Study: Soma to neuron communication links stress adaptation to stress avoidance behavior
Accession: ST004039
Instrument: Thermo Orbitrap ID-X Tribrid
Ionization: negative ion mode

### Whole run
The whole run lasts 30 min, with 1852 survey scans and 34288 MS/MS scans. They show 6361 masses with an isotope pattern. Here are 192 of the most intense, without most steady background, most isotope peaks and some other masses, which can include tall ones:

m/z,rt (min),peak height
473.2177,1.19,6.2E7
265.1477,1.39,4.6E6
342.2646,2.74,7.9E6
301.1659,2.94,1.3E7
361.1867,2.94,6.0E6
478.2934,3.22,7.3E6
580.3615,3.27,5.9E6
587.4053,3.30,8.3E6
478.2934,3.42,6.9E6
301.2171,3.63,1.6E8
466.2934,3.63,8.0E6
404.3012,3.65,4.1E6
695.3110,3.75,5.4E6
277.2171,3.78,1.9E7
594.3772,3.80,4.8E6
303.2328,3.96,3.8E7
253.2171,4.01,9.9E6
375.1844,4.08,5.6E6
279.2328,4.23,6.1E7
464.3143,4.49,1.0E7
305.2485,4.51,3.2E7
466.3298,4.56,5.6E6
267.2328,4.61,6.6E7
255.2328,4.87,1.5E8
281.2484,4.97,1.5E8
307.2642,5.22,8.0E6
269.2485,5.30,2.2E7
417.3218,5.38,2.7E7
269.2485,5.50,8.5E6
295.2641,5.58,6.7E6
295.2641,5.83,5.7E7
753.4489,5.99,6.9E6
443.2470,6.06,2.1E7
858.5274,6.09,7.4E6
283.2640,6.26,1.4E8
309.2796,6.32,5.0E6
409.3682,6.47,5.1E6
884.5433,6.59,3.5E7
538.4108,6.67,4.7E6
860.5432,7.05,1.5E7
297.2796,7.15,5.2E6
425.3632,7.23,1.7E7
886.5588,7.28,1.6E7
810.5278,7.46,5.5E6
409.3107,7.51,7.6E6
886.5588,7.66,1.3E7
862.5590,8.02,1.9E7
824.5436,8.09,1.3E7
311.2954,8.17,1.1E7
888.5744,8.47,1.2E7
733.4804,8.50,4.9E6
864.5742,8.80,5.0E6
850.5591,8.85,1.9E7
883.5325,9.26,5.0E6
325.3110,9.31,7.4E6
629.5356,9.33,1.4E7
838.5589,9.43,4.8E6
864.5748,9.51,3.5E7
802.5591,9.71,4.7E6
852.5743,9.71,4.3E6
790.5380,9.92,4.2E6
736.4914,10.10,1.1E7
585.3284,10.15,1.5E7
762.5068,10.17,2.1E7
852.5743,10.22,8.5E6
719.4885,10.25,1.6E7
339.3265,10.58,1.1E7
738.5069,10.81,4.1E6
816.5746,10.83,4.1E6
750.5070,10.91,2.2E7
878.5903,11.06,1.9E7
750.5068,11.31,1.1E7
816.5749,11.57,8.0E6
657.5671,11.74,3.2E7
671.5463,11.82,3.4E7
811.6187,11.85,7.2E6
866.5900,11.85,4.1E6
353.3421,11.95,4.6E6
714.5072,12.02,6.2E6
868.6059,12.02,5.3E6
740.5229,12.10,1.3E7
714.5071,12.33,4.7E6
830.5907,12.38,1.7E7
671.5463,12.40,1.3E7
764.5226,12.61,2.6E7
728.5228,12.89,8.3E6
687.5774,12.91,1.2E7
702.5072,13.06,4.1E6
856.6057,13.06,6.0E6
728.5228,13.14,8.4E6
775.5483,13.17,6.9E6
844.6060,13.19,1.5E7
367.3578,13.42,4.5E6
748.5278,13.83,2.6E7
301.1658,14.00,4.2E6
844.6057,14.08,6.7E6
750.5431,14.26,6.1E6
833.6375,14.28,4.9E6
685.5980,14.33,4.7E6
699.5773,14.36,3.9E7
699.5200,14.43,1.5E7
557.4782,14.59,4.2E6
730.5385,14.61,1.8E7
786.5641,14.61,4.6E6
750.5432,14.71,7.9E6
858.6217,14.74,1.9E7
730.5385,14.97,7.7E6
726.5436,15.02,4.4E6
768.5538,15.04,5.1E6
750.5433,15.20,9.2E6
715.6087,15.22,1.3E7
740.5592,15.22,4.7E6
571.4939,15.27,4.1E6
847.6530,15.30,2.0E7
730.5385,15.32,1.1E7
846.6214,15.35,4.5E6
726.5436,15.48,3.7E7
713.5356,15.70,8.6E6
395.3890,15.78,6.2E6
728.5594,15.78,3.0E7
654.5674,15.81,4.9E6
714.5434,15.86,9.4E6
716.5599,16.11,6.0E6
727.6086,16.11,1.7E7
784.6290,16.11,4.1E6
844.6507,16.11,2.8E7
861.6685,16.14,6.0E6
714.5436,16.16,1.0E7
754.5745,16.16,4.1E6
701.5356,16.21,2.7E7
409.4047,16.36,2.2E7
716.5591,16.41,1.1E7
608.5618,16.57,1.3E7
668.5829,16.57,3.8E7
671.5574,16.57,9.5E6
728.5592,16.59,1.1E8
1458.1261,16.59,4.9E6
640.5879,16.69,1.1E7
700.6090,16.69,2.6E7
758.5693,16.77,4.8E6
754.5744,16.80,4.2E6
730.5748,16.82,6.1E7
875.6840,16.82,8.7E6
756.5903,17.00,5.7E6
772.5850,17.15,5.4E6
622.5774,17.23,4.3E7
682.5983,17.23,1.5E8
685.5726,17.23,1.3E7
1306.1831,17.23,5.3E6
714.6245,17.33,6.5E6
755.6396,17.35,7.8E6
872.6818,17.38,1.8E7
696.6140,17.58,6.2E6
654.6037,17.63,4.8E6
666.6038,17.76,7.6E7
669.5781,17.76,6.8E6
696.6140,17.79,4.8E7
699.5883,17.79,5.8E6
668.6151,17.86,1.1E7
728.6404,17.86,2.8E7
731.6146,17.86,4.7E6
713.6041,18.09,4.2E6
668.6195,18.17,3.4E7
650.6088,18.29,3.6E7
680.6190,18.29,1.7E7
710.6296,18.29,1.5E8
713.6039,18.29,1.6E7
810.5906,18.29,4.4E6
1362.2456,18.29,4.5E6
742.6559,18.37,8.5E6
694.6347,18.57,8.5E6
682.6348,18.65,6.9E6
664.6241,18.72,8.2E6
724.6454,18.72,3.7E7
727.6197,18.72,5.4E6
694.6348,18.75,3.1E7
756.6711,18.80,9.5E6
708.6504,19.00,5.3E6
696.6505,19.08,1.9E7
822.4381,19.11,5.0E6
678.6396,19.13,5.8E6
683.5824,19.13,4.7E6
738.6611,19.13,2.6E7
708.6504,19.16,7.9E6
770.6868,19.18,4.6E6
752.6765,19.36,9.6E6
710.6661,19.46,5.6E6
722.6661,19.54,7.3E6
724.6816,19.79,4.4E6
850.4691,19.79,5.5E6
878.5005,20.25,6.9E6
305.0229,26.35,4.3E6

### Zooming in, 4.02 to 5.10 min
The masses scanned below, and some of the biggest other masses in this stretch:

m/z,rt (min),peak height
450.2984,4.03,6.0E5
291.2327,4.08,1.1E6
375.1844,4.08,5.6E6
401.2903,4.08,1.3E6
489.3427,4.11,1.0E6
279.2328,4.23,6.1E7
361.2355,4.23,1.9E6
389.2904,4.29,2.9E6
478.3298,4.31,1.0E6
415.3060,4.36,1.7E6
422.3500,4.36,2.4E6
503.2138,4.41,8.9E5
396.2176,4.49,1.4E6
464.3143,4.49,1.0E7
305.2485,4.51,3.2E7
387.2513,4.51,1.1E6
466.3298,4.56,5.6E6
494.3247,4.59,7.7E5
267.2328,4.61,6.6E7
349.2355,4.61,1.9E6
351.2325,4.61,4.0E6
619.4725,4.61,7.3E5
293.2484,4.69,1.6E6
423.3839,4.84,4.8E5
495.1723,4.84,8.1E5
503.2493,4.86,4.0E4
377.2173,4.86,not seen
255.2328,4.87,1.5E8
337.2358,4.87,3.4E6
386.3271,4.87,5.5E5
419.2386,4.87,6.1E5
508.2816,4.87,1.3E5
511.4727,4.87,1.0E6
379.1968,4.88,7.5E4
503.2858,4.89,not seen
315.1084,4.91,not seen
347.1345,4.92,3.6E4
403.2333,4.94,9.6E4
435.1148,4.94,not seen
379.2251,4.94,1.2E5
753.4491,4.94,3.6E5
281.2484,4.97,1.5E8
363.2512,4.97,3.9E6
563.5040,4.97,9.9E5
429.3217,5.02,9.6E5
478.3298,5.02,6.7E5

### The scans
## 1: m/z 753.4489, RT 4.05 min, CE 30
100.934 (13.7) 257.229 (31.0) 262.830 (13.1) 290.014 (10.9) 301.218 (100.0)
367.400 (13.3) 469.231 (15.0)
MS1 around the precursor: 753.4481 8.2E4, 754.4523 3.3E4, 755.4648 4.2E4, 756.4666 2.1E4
Likely CCC=CCC=CCC=CCC=CCC=CCCCC(=O)OCC(COP(=O)(O)OC)OC(=O)CCCC=CCC=CCC=CCC=CCC=CCC or a close isomer (C44H67O8P, [M-H]-). This scan alone may not settle the call.
Assigned peaks: 301.218 C20H29O2-
Structure candidates for C44H67O8P [M-H]-, most likely first: 32% CCC=CCC=CCC=CCC=CCC=CCCCC(=O)OCC(COP(=O)(O)OC)OC(=O)CCCC=CCC=CCC=CCC=CCC=CCC | 68% not listed

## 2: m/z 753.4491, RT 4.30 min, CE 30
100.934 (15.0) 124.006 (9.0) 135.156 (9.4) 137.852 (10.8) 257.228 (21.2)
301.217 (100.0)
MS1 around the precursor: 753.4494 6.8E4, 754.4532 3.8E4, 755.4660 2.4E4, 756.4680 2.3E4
[M-H]- of C44H67O8P; a weak lead is CCC=CCC=CCC=CCC=CCC=CCCCC(=O)OCC(COP(=O)(O)OC)OC(=O)CCCC=CCC=CCC=CCC=CCC=CCC or something close to it. This scan alone may not settle the call.
Assigned peaks: 301.217 C20H29O2-

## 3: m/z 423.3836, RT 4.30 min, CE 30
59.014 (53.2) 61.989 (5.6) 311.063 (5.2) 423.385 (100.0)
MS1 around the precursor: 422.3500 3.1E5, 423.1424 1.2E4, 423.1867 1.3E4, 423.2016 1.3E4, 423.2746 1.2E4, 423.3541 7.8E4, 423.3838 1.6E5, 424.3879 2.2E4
Tentative composition C27H51O3-.
Assigned peaks: 59.014 C2H3O2- | 423.385 C27H51O3- precursor

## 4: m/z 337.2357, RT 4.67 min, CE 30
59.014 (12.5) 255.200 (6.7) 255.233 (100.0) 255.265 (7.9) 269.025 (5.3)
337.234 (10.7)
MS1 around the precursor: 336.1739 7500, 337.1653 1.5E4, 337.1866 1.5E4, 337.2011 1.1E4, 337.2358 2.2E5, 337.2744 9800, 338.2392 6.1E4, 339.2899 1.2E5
Tentative composition C18H34NaO4-. Another ion of the same compound would help confirm this.
Assigned peaks: 59.014 C2H3O2- | 255.233 C16H31O2- loss of C2H3NaO2 | 337.234 C18H34NaO4- precursor

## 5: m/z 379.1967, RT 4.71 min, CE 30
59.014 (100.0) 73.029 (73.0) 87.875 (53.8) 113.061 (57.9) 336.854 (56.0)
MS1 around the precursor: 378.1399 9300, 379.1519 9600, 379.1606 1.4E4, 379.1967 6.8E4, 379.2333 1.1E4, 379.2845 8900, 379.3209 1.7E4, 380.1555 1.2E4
The ion is C17H31O9-.
Assigned peaks: 59.014 C2H3O2- | 73.029 C3H5O2- | 113.061 C6H9O2-

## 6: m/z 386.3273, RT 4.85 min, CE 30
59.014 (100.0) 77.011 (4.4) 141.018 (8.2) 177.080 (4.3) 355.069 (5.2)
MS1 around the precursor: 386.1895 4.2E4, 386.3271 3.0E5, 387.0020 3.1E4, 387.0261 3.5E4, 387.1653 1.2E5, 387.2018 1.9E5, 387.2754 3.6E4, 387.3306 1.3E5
Tentative composition C22H44NO4-.
Assigned peaks: 59.014 C2H3O2-

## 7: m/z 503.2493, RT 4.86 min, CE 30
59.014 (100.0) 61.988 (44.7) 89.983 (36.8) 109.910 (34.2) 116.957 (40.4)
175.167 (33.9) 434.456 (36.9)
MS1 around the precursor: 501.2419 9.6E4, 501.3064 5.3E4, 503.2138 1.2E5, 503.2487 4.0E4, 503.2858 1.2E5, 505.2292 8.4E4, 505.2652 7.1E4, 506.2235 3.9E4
Tentative composition C24H39O11-. Another ion of the same compound would help confirm this. The spectrum may be mixed.

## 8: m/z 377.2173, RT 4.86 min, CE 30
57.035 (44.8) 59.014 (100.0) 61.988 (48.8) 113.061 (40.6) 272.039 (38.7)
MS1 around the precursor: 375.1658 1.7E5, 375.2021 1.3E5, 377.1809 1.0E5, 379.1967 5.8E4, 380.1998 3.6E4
Tentative composition C18H33O8-.
Assigned peaks: 57.035 C3H5O- | 59.014 C2H3O2- | 113.061 C6H9O2-

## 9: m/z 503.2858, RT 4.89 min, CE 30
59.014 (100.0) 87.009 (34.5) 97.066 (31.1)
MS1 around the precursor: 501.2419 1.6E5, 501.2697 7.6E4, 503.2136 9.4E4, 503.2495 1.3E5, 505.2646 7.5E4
Tentative composition C25H43O10-. Another ion of the same compound would help confirm this.
Assigned peaks: 59.014 C2H3O2- | 87.009 C3H3O3- | 97.066 C6H9O-

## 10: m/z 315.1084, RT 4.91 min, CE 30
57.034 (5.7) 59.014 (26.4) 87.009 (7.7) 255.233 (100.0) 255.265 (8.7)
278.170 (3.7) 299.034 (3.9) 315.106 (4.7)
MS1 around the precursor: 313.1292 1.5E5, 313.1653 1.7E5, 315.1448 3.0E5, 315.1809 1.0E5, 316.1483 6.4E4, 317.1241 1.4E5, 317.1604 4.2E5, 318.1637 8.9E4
The ion is C14H19O8-. Another ion of the same compound would help confirm this. Much of the strong signal is not assigned to this ion.

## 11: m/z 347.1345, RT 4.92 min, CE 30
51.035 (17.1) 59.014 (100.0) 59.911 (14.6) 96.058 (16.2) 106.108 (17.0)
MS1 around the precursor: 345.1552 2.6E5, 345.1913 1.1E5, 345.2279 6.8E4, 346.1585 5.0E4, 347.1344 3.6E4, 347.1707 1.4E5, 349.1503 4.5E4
Tentative composition C15H23O9-. This scan alone may not settle the call. The spectrum may be mixed.
Assigned peaks: 59.014 C2H3O2-

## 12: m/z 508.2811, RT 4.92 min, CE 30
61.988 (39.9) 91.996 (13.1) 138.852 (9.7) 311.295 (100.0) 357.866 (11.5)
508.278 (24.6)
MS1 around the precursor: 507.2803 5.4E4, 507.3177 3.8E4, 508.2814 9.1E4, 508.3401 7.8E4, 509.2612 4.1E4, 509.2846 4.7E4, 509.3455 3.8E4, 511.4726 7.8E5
Candidate ion formulas, none certain: C27H43NO6P- 0.10.

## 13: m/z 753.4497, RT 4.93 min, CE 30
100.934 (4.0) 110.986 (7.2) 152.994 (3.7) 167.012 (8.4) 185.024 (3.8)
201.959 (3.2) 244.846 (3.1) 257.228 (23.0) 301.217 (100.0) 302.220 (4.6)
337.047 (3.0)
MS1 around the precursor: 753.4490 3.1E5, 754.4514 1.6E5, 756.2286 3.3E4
[M-H]- of C44H67O8P; a weak lead is CCC=CCC=CCC=CCC=CCC=CCCCC(=O)OCC(COP(=O)(O)OC)OC(=O)CCCC=CCC=CCC=CCC=CCC=CCC or something close to it.
Assigned peaks: 110.986 CH4O4P- | 167.012 C4H8O5P- | 257.228 C19H29- | 301.217 C20H29O2-

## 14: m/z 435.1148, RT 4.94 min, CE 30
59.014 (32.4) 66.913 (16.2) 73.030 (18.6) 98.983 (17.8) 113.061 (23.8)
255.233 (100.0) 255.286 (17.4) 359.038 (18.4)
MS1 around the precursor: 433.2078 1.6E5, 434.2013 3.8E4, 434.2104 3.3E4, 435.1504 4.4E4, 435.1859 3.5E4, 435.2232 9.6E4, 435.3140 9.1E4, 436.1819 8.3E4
No confident match or formula.

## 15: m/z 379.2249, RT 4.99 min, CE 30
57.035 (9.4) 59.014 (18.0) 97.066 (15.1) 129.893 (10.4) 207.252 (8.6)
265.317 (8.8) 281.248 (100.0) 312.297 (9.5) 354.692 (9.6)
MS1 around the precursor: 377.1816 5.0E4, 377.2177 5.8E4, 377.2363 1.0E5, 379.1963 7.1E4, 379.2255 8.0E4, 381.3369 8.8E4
Tentative composition C19H36ClO5-. Another ion of the same compound would help confirm this.
Assigned peaks: 57.035 C3H5O- | 59.014 C2H3O2- | 97.066 C6H9O- | 281.248 C18H33O2- loss of CH3ClO3

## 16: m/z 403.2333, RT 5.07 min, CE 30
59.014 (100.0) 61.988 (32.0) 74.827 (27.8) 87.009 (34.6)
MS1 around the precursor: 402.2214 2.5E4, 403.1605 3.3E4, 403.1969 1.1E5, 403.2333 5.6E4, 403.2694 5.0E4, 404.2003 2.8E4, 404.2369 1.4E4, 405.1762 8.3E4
Tentative composition C20H35O8-. The spectrum may be mixed.
Assigned peaks: 59.014 C2H3O2- | 87.009 C3H3O3-

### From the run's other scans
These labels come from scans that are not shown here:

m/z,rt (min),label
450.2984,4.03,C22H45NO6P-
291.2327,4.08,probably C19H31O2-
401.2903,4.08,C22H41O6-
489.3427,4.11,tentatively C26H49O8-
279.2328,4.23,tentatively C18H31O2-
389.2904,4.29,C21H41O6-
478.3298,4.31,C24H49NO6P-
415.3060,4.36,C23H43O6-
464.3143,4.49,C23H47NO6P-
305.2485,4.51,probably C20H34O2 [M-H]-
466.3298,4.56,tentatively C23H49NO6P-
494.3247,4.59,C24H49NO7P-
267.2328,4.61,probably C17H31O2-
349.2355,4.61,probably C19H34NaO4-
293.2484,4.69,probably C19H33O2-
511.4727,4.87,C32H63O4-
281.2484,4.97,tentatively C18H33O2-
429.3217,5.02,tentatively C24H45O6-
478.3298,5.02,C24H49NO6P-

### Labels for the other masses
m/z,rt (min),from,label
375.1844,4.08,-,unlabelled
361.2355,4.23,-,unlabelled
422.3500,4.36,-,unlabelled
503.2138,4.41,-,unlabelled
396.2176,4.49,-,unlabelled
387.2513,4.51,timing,probably [M-H+CH3COONa]- of the molecule that gives 305.2485 (C20H34O2)
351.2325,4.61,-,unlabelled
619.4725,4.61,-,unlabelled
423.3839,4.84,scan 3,tentatively C27H51O3-
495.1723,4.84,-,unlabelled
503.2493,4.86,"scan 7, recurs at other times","tentatively C24H39O11- (the spectrum may be mixed) (perhaps background, or a peak's tail)"
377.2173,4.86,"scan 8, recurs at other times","tentatively C18H33O8- (not in the survey scan, so doubtful) (perhaps background, or a peak's tail)"
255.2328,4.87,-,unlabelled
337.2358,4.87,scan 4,tentatively C18H34NaO4-
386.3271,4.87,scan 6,tentatively C22H44NO4-
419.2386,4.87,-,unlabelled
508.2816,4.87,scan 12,unlabelled
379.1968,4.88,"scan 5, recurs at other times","C17H31O9- (perhaps background, or a peak's tail)"
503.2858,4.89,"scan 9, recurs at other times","tentatively C25H43O10- (not in the survey scan, so doubtful) (perhaps background, or a peak's tail)"
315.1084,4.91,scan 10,"probably C14H19O8- (the spectrum may be mixed) (not in the survey scan, so doubtful)"
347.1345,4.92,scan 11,tentatively C15H23O9- (the spectrum may be mixed)
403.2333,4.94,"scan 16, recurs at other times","tentatively C20H35O8- (the spectrum may be mixed) (perhaps background, or a peak's tail)"
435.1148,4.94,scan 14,unlabelled
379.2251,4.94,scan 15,tentatively C19H36ClO5-
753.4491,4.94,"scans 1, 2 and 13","likely CCC=CCC=CCC=CCC=CCC=CCCCC(=O)OCC(COP(=O)(O)OC)OC(=O)CCCC=CCC=CCC=CCC=CCC=CCC or an isomer, C44H67O8P [M-H]-"
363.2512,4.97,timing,probably [M-H+CH3COONa]- of the molecule that gives 281.2484 (tentatively C18H34O2)
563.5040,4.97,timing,probably [2M-H]- of the molecule that gives 281.2484 (tentatively C18H34O2)

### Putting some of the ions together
- At 4.51 min, 2 masses probably come from one molecule, C20H34O2: 305.2485 [M-H]- and 387.2513 [M-H+CH3COONa]-.
- At 4.97 min, 3 masses probably come from one molecule, C18H34O2: 281.2484 [M-H]-, 363.2512 [M-H+CH3COONa]- and 563.5040 [2M-H]-.